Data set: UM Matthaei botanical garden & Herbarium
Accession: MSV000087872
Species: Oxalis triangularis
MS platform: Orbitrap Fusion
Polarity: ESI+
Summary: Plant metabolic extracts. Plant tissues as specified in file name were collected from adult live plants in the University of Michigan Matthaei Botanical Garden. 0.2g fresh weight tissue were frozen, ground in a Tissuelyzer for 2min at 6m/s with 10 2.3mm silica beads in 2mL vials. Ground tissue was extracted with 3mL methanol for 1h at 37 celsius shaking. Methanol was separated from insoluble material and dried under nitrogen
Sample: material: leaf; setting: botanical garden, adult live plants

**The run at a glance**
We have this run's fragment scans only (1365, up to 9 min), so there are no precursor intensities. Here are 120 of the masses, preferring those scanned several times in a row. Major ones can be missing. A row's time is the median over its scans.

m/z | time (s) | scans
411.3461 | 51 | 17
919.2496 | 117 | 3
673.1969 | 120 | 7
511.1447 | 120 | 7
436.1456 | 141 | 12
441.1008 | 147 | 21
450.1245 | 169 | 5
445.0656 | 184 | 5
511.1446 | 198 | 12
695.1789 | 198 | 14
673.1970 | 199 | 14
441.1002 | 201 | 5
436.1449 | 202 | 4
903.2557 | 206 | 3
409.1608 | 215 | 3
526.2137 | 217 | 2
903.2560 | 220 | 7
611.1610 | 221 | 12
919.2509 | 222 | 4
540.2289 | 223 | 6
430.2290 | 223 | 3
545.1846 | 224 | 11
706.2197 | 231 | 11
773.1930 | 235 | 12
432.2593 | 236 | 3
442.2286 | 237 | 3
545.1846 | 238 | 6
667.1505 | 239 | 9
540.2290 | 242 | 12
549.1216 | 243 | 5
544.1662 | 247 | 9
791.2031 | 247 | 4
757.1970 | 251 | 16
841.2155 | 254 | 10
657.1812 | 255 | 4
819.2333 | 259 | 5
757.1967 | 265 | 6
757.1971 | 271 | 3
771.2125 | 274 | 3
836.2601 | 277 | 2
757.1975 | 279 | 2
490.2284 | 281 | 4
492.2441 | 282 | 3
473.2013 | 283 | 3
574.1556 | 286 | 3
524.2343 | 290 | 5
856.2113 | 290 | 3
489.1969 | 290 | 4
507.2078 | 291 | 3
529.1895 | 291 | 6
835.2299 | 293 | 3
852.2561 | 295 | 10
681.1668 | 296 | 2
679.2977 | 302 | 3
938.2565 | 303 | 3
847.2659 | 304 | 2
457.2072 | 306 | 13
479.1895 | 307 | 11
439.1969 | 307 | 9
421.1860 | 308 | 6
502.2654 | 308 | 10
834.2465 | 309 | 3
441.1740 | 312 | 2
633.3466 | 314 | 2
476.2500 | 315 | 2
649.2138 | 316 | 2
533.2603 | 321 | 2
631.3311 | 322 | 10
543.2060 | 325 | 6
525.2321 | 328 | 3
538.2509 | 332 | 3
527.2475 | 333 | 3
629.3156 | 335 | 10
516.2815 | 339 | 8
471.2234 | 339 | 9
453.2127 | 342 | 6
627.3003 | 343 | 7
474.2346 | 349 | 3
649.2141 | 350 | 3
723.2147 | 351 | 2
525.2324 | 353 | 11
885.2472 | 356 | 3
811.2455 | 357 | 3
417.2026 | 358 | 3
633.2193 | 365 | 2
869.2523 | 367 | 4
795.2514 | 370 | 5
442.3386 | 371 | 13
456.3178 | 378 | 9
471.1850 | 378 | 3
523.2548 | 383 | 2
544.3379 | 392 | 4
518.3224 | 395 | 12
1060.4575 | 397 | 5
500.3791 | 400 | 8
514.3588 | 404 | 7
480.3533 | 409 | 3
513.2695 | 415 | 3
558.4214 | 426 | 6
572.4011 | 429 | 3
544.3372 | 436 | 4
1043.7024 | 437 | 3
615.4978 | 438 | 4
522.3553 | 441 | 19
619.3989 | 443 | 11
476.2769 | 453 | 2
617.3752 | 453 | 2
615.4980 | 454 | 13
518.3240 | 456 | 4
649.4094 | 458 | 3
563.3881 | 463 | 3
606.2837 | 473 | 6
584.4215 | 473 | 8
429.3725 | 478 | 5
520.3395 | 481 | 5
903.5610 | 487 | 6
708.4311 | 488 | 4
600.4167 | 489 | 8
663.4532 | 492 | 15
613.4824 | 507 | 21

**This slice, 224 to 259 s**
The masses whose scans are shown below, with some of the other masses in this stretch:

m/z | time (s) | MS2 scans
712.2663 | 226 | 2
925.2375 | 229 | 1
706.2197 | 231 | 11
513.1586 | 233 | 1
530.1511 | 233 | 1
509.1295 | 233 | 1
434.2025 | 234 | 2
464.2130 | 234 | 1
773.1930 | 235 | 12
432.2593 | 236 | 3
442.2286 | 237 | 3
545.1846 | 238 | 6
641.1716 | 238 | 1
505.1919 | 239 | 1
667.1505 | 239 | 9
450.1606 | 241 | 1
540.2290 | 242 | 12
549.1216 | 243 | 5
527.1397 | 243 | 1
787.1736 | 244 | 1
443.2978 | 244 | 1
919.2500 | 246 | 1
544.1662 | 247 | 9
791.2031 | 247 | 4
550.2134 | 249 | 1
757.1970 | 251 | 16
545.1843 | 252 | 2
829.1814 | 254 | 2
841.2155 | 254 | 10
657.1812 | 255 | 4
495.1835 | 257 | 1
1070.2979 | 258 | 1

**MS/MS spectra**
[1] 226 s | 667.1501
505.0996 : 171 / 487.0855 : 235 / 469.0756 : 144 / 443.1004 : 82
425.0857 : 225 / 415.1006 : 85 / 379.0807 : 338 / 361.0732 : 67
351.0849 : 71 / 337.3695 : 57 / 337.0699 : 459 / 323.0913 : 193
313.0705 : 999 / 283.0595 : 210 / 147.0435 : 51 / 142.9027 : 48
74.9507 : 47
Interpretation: C29H31O18+; most likely C29H30O18 as [M+H]+. No structure assigned. Estimated probability 0.98.
Annotated peaks: 147.0435: C9H7O2+ | 313.0705: C17H13O6+ | 323.0913: C19H15O5+ | 361.0732: C21H13O6+ | 379.0807: C21H15O7+ | 443.1004: C22H19O10+ | 469.0756: C23H17O11+ | 505.0996: C23H21O13+

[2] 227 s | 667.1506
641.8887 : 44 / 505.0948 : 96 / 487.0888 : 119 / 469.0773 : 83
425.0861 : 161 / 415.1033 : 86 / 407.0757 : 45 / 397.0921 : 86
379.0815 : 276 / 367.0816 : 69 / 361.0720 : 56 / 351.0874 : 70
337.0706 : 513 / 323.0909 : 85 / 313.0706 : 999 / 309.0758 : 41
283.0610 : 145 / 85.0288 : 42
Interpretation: C29H31O18+; most likely C29H30O18 as [M+H]+. No structure assigned. Estimated probability 0.97.
Annotated peaks: 85.0288: C4H5O2+ | 283.0610: C16H11O5+ | 309.0758: C18H13O5+ | 313.0706: C17H13O6+ | 323.0909: C19H15O5+ | 337.0706: C19H13O6+ | 351.0874: C20H15O6+ | 361.0720: C21H13O6+ | 367.0816: C20H15O7+ | 379.0815: C21H15O7+ | 397.0921: C21H17O8+ | 407.0757: C22H15O8+ | 415.1033: C21H19O9+ | 425.0861: C22H17O9+ | 469.0773: C23H17O11+ | 487.0888: C23H19O12+

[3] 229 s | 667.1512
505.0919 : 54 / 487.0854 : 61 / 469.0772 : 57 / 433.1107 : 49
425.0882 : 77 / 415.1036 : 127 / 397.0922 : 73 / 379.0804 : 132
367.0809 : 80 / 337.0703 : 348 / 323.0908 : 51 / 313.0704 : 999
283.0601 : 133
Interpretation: C29H31O18+; most likely C29H30O18 as [M+H]+. No structure assigned. Estimated probability 0.94.
Annotated peaks: 283.0601: C16H11O5+ | 313.0704: C17H13O6+ | 323.0908: C19H15O5+ | 337.0703: C19H13O6+ | 367.0809: C20H15O7+ | 397.0922: C21H17O8+ | 415.1036: C21H19O9+ | 425.0882: C22H17O9+ | 469.0772: C23H17O11+

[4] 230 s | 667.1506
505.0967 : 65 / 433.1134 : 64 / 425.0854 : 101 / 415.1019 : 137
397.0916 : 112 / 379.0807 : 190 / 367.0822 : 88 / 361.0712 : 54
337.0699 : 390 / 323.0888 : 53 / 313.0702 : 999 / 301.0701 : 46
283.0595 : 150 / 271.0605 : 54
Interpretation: C29H31O18+; most likely C29H30O18 as [M+H]+. No structure assigned. Estimated probability 0.95.
Annotated peaks: 271.0605: C15H11O5+ | 283.0595: C16H11O5+ | 301.0701: C16H13O6+ | 313.0702: C17H13O6+ | 361.0712: C21H13O6+ | 367.0822: C20H15O7+ | 379.0807: C21H15O7+ | 397.0916: C21H17O8+ | 415.1019: C21H19O9+ | 433.1134: C21H21O10+ | 505.0967: C23H21O13+

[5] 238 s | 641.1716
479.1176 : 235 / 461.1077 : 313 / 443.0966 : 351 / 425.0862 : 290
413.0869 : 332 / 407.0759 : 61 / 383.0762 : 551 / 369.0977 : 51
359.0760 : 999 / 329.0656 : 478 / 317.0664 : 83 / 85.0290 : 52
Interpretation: C28H33O17+; most likely C28H32O17 as [M+H]+. No structure assigned. Estimated probability 0.96. Class: Flavonoids.
Annotated peaks: 85.0290: C4H5O2+ | 317.0664: C16H13O7+ | 329.0656: C17H13O7+ | 359.0760: C18H15O8+ | 369.0977: C20H17O7+ | 383.0762: C20H15O8+ | 413.0869: C21H17O9+ | 443.0966: C22H19O10+ | 461.1077: C22H21O11+ | 479.1176: C22H23O12+

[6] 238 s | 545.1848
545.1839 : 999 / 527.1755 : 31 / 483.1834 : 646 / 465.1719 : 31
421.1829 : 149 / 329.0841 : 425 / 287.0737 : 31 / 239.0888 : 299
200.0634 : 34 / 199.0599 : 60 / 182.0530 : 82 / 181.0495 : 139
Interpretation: C22H34NaO14+; most likely C22H34O14 as [M+Na]+. No structure assigned. Estimated probability 0.97. Class: Saccharolipids.
Annotated peaks: 181.0495: C9H9O4+ | 199.0599: C9H11O5+ | 239.0888: C10H16NaO5+ | 287.0737: C10H16NaO8+ | 329.0841: C12H18NaO9+ | 421.1829: C20H30NaO8+ | 483.1834: C21H32NaO11+ loss of CH2O3 | 527.1755: C22H32NaO13+ loss of H2O | 545.1839: C22H34NaO14+ (precursor)

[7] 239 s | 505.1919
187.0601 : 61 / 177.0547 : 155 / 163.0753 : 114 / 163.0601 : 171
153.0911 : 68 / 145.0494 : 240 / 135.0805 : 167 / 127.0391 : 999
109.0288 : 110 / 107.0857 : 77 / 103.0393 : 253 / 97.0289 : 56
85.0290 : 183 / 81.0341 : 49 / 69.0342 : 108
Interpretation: The ion is C22H33O13+. Estimated probability 0.92.
Annotated peaks: 69.0342: C4H5O+ | 81.0341: C5H5O+ | 85.0290: C4H5O2+ | 97.0289: C5H5O2+ | 103.0393: C4H7O3+ | 107.0857: C8H11+ | 109.0288: C6H5O2+ | 127.0391: C6H7O3+ | 135.0805: C9H11O+ | 145.0494: C6H9O4+ | 153.0911: C9H13O2+ | 163.0601: C6H11O5+ | 163.0753: C10H11O2+ | 177.0547: C10H9O3+ | 187.0601: C8H11O5+

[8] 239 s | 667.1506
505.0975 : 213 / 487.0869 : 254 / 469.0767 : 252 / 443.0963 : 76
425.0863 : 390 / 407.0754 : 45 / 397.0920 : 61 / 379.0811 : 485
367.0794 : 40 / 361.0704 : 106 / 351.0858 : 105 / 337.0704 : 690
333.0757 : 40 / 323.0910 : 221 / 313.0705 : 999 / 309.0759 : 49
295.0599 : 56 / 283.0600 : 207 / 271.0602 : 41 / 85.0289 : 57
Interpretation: C29H31O18+; most likely C29H30O18 as [M+H]+. No structure assigned. Estimated probability 0.98.
Annotated peaks: 85.0289: C4H5O2+ | 271.0602: C15H11O5+ | 283.0600: C16H11O5+ | 295.0599: C17H11O5+ | 309.0759: C18H13O5+ | 313.0705: C17H13O6+ | 323.0910: C19H15O5+ | 333.0757: C20H13O5+ | 337.0704: C19H13O6+ | 351.0858: C20H15O6+ | 361.0704: C21H13O6+ | 379.0811: C21H15O7+ | 397.0920: C21H17O8+ | 407.0754: C22H15O8+ | 425.0863: C22H17O9+ | 469.0767: C23H17O11+ | 487.0869: C23H19O12+ | 505.0975: C23H21O13+

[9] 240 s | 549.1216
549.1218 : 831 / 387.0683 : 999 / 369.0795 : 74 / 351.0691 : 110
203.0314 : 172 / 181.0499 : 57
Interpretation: C23H26NaO14+; most likely C23H26O14 as [M+Na]+. No structure assigned. Estimated probability 1.00.
Candidates for C23H26O14 [M+Na]+, with the chance of each: COc1cc(C(=O)Oc2cc(O)cc(O)c2CC(=O)OC2OC(CO)C(O)C(O)C2O)cc(OC)c1O (in silico): 0.14 | COc1cc(C(=O)Oc2cc(OC3OC(CO)C(O)C(O)C3O)cc(O)c2CC(=O)O)cc(OC)c1O (in silico): 0.07 | none of these: 0.79
Annotated peaks: 181.0499: C9H9O4+ | 203.0314: C9H8NaO4+ | 351.0691: C14H16NaO9+ | 369.0795: C14H18NaO10+ | 387.0683: C17H16NaO9+ | 549.1218: C23H26NaO14+ (precursor)

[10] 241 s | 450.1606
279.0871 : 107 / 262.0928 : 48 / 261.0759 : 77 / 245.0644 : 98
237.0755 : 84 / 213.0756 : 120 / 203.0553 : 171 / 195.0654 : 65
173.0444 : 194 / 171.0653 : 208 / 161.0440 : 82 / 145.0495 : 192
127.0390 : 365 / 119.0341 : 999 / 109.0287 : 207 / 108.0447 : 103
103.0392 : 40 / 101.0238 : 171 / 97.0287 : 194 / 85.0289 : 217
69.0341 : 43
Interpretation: Best ion formula, uncertain: C18H28NO12+. Estimated probability 0.88.
Annotated peaks: 69.0341: C4H5O+ | 85.0289: C4H5O2+ | 97.0287: C5H5O2+ | 101.0238: C4H5O3+ | 103.0392: C4H7O3+ | 108.0447: C6H6NO+ | 109.0287: C6H5O2+ | 119.0341: C4H7O4+ | 127.0390: C6H7O3+ | 145.0495: C6H9O4+ | 161.0440: C6H9O5+ | 171.0653: C8H11O4+ | 173.0444: C7H9O5+ | 195.0654: C10H11O4+ | 203.0553: C8H11O6+ | 213.0756: C10H13O5+ | 237.0755: C12H13O5+ | 262.0928: C10H16NO7+

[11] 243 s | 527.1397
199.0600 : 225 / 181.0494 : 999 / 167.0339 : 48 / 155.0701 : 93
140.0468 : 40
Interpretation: Elutes with scan 9, and the two masses fit one molecule, C23H26O14, as [M+Na]+ there and [M+H]+ here. So this ion is probably C23H27O14+.
Annotated peaks: 155.0701: C8H11O3+ | 167.0339: C8H7O4+ | 181.0494: C9H9O4+ | 199.0600: C9H11O5+

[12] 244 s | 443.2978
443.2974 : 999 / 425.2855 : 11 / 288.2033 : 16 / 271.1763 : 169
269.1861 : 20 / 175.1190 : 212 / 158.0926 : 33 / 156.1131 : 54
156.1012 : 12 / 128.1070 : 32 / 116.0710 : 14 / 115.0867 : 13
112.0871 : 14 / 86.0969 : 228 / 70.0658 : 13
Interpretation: C20H39N6O5+; most likely C20H38N6O5 as [M+H]+. No structure assigned. Estimated probability 0.97.
Annotated peaks: 70.0658: C4H8N+ | 86.0969: C5H12N+ | 112.0871: C5H10N3+ | 115.0867: C5H11N2O+ | 116.0710: C5H10NO2+ | 128.1070: C7H14NO+ | 156.1131: C7H14N3O+ | 158.0926: C6H12N3O2+ | 175.1190: C6H15N4O2+ | 269.1861: C14H25N2O3+ | 271.1763: C12H23N4O3+ | 288.2033: C12H26N5O3+ | 443.2974: C20H39N6O5+ (precursor)

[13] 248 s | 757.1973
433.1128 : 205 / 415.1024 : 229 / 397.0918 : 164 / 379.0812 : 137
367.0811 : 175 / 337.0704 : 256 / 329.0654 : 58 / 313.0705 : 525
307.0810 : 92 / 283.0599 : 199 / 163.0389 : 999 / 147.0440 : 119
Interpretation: [M+H]+ of C36H36O18; a weak lead is O=C(C=Cc1ccc(O)c(O)c1)OCC1OC(OC2C(c3c(O)cc4oc(-c5ccc(O)cc5)cc(=O)c4c3O)OC(CO)C(O)C2O)C(O)C(O)C1O or something close to it. Estimated probability 0.53.
Candidates for C36H36O18 [M+H]+, with the chance of each: O=C(C=Cc1ccc(O)c(O)c1)OCC1OC(OC2C(c3c(O)cc4oc(-c5ccc(O)cc5)cc(=O)c4c3O)OC(CO)C(O)C2O)C(O)C(O)C1O: 0.23 | Isovitexin 7-O-(6'''-caffeoyl)-glucopyranoside, O=C(C=Cc1ccc(O)c(O)c1)OCC1OC(Oc2cc3oc(-c4ccc(O)cc4)cc(=O)c3c(O)c2C2OC(CO)C(O)C(O)C2O)C(O)C(O)C1O: 0.08 | none of these: 0.69
Annotated peaks: 147.0440: C9H7O2+ | 163.0389: C9H7O3+ | 283.0599: C16H11O5+ | 307.0810: C15H15O7+ | 313.0705: C17H13O6+ | 329.0654: C17H13O7+ | 337.0704: C19H13O6+ | 367.0811: C20H15O7+ | 379.0812: C21H15O7+ | 397.0918: C21H17O8+ | 415.1024: C21H19O9+ | 433.1128: C21H21O10+

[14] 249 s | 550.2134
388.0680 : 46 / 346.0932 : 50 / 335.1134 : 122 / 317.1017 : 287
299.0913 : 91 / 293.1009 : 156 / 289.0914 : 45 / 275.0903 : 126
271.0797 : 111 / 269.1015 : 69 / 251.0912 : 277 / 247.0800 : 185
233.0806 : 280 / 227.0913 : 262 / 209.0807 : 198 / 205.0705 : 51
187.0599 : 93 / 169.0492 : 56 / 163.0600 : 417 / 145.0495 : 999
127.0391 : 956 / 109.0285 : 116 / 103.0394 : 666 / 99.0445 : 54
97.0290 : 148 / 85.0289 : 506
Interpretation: C23H36NO14+; most likely C23H32O14 as [M+NH4]+. No structure assigned. Estimated probability 0.83.
Annotated peaks: 85.0289: C4H5O2+ | 97.0290: C5H5O2+ | 99.0445: C5H7O2+ | 103.0394: C4H7O3+ | 109.0285: C6H5O2+ | 127.0391: C6H7O3+ | 145.0495: C6H9O4+ | 163.0600: C6H11O5+ | 169.0492: C8H9O4+ | 187.0599: C8H11O5+ | 205.0705: C8H13O6+ | 209.0807: C11H13O4+ | 227.0913: C11H15O5+ | 233.0806: C13H13O4+ | 251.0912: C13H15O5+ | 269.1015: C13H17O6+ | 289.0914: C12H17O8+ | 299.0913: C17H15O5+

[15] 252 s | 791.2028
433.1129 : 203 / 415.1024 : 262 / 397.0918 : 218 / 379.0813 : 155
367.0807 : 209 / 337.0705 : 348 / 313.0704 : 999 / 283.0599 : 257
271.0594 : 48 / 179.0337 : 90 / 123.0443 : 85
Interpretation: C34H40NaO20+; most likely C34H40O20 as [M+Na]+. No structure assigned. This scan alone may not settle the call. Estimated probability 0.71.
Annotated peaks: 123.0443: C7H7O2+ | 179.0337: C9H7O4+ | 271.0594: C13H12NaO5+ | 283.0599: C16H11O5+

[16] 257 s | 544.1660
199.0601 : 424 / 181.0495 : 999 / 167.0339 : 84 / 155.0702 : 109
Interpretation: This mass peaks at the same time as that of scan 9, and the two masses fit one molecule, C23H26O14, as [M+Na]+ there and [M+NH4]+ here. The ion is then C23H30NO14+.
Annotated peaks: 155.0702: C8H11O3+ | 167.0339: C8H7O4+ | 181.0495: C9H9O4+ | 199.0601: C9H11O5+

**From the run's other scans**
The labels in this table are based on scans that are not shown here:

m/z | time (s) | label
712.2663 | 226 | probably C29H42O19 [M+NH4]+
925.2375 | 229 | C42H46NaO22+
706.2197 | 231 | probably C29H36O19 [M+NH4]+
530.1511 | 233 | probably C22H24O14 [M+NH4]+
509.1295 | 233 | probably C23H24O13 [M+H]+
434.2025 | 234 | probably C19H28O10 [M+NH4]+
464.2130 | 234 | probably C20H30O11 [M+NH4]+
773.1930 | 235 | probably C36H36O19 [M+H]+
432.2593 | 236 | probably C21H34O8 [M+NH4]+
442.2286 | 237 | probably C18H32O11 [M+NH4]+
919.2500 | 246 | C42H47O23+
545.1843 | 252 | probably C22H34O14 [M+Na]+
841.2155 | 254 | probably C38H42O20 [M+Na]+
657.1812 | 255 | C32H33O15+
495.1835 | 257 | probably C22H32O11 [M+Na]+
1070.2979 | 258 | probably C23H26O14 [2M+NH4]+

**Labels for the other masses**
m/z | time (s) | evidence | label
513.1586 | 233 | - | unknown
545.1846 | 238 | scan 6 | probably C22H34O14 [M+Na]+
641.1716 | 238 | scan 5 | probably C28H32O17 [M+H]+
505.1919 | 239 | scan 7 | C22H33O13+
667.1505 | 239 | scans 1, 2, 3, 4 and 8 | probably C29H30O18 [M+H]+
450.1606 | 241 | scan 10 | tentatively C18H28NO12+
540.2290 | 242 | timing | probably [M+NH4]+ of the molecule that gives 545.1846 (C22H34O14)
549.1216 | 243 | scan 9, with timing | probably [M+Na]+ of the molecule that gives 527.1397 (C23H26O14)
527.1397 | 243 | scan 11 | probably C23H26O14 [M+H]+
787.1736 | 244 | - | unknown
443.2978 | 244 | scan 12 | probably C20H38N6O5 [M+H]+
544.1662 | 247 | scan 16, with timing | probably [M+NH4]+ of the molecule that gives 527.1397 (C23H26O14)
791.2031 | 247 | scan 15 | probably C34H40O20 [M+Na]+
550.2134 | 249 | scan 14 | probably C23H32O14 [M+NH4]+
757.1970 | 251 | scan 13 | tentatively O=C(C=Cc1ccc(O)c(O)c1)OCC1OC(OC2C(c3c(O)cc4oc(-c5ccc(O)cc5)cc(=O)c4c3O)OC(CO)C(O)C2O)C(O)C(O)C1O or an isomer, C36H36O18 [M+H]+
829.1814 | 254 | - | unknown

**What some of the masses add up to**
- At 238 s, 2 masses probably come from one molecule, C22H34O14: 545.1846 [M+Na]+ and 540.2290 [M+NH4]+.
- At 243 s, 3 masses probably come from one molecule, C23H26O14: 527.1397 [M+H]+, 549.1216 [M+Na]+ and 544.1662 [M+NH4]+.